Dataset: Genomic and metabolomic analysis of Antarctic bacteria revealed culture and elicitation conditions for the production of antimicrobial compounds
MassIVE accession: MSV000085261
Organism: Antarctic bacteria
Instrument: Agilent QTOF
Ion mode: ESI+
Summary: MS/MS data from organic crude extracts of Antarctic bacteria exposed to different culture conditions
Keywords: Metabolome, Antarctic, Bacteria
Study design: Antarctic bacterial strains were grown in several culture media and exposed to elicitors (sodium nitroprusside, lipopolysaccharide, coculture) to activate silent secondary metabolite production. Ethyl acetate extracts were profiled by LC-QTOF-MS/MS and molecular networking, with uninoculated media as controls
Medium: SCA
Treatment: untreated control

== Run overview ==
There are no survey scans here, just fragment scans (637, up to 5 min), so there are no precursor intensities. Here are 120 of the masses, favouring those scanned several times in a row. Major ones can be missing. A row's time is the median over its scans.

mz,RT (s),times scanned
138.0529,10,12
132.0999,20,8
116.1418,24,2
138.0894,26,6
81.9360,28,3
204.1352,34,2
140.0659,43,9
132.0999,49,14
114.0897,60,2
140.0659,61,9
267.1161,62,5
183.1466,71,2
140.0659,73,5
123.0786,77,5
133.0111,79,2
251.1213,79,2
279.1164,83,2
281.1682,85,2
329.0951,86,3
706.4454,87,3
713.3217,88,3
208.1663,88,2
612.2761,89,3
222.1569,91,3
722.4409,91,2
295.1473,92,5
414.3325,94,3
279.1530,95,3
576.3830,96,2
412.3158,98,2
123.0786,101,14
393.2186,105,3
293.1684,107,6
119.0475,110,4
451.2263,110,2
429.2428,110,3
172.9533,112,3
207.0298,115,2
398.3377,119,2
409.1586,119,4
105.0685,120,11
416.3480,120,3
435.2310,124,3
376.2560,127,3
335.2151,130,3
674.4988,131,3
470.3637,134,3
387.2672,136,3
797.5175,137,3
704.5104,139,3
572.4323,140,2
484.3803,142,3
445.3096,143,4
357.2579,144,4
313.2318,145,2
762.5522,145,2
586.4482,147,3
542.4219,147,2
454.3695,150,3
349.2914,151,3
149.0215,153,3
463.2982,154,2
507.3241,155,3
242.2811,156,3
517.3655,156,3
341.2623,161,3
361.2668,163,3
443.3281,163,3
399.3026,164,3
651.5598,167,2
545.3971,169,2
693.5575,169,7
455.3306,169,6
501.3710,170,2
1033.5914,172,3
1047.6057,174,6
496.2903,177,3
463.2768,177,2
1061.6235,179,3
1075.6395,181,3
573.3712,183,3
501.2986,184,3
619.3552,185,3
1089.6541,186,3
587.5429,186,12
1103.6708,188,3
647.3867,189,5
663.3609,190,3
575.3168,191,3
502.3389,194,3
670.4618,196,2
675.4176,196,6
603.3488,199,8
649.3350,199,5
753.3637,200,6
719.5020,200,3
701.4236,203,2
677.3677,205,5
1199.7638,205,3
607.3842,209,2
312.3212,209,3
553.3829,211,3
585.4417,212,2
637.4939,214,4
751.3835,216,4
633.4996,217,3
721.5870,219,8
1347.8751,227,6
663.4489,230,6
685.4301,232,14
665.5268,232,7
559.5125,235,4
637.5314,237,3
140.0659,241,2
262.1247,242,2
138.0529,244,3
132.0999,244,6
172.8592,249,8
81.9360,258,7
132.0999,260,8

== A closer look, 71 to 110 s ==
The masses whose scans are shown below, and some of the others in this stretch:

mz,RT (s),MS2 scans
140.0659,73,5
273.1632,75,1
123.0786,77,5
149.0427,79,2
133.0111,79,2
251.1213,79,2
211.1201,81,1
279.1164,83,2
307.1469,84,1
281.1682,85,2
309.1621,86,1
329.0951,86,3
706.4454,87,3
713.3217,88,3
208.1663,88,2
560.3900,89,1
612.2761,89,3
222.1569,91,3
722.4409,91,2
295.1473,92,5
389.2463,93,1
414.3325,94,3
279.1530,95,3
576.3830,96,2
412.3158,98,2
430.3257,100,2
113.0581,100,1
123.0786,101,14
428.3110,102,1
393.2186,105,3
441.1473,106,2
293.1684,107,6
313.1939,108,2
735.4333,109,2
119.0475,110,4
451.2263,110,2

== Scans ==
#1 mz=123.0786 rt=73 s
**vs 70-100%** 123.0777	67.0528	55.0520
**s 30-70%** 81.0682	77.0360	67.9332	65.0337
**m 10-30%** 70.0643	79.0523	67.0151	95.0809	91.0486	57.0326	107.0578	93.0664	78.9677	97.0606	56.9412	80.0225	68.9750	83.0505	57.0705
Precursor loses C2H2O to 81.0682, C2H6O to 77.0360, C4H8 to 67.0151. Small ions: 80.0225 C3H2N3+, 57.0705 C4H9+, 57.0326 C3H5O+. No confident formula. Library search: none.

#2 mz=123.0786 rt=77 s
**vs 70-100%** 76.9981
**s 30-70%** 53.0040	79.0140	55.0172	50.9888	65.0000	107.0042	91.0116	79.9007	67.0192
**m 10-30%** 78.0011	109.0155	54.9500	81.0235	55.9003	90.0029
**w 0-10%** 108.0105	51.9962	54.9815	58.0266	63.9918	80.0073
Best ion formula, uncertain: C8H11O+. A better scan would help confirm this. Much of the strong signal is not assigned to this ion.

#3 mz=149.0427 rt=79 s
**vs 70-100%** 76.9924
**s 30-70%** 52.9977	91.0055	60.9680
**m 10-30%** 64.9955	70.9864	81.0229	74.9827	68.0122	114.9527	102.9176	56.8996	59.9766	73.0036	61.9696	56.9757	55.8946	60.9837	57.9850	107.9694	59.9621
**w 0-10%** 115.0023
Small ions: 68.0122 C3H2NO+. No confident formula. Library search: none.

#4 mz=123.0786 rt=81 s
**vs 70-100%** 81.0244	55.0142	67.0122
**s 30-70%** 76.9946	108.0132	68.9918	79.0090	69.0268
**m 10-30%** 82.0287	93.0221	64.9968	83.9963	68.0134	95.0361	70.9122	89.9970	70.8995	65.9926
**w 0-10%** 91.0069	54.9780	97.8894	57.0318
Best ion formula, uncertain: C8H11O+. A better scan would help confirm this. Much of the strong signal is not assigned to this ion.

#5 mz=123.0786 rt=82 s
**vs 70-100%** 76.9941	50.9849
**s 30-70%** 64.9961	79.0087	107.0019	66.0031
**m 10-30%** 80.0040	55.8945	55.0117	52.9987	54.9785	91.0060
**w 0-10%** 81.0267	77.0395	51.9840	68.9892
Best ion formula, uncertain: C8H11O+. A better scan would help confirm this. Much of the strong signal is not assigned to this ion.

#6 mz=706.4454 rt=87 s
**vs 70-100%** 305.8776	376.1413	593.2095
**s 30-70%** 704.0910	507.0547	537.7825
Best ion formula, uncertain: C39H64NO10+. A better scan would help confirm this.

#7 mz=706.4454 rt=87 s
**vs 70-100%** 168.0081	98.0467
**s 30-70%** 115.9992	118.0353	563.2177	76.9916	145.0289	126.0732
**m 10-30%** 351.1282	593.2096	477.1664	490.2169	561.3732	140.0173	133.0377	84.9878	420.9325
Best ion formula, uncertain: C39H64NO10+. A better scan would help confirm this.

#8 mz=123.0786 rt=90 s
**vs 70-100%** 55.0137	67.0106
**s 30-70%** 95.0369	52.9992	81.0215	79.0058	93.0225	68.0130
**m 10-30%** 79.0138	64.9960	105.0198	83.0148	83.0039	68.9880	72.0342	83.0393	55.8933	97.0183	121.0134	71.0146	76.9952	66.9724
Best ion formula, uncertain: C8H11O+. A better scan would help confirm this. Much of the strong signal is not assigned to this ion.

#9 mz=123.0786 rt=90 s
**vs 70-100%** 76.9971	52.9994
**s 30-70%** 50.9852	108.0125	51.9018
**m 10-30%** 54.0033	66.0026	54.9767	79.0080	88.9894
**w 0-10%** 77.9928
Ion formula C8H11O+; adduct and structure open. A better scan would help confirm this. Much of the strong signal is not assigned to this ion.

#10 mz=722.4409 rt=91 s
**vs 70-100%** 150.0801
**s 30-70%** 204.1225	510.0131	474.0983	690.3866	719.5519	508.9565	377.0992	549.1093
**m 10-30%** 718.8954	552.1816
Best ion formula, uncertain: C39H64NO11+. A better scan would help confirm this.

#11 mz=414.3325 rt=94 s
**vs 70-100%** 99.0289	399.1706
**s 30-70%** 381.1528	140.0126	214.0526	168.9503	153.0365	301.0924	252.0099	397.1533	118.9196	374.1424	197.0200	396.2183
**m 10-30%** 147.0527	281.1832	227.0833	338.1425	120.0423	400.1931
Best ion formula, uncertain: C27H44NO2+. A better scan would help confirm this.

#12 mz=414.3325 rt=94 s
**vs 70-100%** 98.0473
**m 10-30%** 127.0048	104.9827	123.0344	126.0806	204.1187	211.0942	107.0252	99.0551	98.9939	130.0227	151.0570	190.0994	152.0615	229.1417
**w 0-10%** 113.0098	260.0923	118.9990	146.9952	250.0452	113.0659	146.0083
Best ion formula, uncertain: C27H44NO2+. A better scan would help confirm this.

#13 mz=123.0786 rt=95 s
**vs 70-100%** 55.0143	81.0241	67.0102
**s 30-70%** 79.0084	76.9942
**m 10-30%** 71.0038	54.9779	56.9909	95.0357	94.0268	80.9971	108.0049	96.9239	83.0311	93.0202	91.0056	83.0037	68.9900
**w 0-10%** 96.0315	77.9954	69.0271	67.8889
Best ion formula, uncertain: C8H11O+. A better scan would help confirm this. Much of the strong signal is not assigned to this ion.

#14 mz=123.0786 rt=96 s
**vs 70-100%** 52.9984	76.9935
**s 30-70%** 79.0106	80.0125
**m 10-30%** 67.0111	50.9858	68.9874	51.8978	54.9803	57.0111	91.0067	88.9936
Best ion formula, uncertain: C8H11O+. A better scan would help confirm this. Much of the strong signal is not assigned to this ion.

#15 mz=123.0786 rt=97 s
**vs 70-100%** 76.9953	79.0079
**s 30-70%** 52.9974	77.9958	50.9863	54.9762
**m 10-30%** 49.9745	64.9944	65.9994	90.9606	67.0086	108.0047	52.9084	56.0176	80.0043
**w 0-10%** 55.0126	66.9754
Best ion formula, uncertain: C8H11O+. A better scan would help confirm this. Much of the strong signal is not assigned to this ion.

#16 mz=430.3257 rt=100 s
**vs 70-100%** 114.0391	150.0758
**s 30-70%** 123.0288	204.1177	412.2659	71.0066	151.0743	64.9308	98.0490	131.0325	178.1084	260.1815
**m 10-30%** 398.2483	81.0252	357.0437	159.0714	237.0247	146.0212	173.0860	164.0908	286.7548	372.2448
Best ion formula, uncertain: C27H44NO3+. A better scan would help confirm this. Much of the strong signal is not assigned to this ion.

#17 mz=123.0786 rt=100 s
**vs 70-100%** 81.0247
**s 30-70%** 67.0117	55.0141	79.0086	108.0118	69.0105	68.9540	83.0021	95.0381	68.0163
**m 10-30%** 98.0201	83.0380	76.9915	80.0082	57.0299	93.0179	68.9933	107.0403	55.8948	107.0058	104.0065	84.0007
Best ion formula, uncertain: C8H11O+. A better scan would help confirm this.

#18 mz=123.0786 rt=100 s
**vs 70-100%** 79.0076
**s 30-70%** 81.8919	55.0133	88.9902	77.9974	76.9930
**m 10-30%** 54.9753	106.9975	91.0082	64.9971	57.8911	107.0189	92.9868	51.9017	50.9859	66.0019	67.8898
Best ion formula, uncertain: C8H11O+. A better scan would help confirm this. Much of the strong signal is not assigned to this ion.

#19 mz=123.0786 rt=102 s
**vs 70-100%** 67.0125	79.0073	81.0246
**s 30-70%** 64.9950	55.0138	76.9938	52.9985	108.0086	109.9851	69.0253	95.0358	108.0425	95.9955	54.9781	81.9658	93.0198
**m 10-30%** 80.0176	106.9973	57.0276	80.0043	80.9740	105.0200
Best ion formula, uncertain: C8H11O+. A better scan would help confirm this. Much of the strong signal is not assigned to this ion.

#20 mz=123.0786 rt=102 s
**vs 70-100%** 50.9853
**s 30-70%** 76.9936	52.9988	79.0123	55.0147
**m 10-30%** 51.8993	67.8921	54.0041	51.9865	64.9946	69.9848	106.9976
Best ion formula, uncertain: C8H11O+. A better scan would help confirm this. Much of the strong signal is not assigned to this ion.

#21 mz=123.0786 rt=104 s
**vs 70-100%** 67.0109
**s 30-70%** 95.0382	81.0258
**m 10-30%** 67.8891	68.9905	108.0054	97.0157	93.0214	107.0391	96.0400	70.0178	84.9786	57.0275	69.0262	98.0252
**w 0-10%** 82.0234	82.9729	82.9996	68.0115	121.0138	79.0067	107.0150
Best ion formula, uncertain: C8H11O+. A better scan would help confirm this.

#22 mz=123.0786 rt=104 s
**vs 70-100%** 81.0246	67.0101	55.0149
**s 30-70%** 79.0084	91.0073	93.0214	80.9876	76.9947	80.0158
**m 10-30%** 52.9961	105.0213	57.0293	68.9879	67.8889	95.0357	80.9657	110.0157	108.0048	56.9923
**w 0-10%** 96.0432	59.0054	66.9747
Best ion formula, uncertain: C8H11O+. A better scan would help confirm this. Much of the strong signal is not assigned to this ion.

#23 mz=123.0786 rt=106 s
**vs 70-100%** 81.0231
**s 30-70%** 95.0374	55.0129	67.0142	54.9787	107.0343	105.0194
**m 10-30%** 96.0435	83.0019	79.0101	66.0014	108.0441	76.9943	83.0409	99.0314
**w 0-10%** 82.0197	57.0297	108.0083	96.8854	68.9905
Best ion formula, uncertain: C8H11O+. A better scan would help confirm this.

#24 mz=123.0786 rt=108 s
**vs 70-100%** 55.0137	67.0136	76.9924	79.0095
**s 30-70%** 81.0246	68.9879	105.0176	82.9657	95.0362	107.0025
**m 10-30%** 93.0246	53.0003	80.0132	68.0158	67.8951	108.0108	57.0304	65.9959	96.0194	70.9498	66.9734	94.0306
Best ion formula, uncertain: C8H11O+. A better scan would help confirm this. Much of the strong signal is not assigned to this ion.

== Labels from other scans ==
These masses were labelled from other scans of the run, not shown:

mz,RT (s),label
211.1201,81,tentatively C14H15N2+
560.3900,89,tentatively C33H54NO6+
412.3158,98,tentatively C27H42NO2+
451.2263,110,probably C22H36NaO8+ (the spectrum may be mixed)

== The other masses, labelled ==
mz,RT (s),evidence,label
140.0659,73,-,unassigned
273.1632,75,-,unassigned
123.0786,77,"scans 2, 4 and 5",tentatively C8H11O+ (the spectrum may be mixed)
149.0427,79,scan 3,unassigned
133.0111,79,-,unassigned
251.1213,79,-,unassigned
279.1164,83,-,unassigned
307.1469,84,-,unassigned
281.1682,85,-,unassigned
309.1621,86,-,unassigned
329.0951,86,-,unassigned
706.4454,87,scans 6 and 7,tentatively C39H64NO10+
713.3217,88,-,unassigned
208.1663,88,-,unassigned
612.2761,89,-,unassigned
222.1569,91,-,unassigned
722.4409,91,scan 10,tentatively C39H64NO11+
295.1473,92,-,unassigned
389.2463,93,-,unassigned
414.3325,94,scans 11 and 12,tentatively C27H44NO2+
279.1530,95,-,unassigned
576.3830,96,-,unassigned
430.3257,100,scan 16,tentatively C27H44NO3+ (the spectrum may be mixed)
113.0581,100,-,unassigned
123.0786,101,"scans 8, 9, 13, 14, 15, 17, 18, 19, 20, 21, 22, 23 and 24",tentatively C8H11O+ (the spectrum may be mixed)
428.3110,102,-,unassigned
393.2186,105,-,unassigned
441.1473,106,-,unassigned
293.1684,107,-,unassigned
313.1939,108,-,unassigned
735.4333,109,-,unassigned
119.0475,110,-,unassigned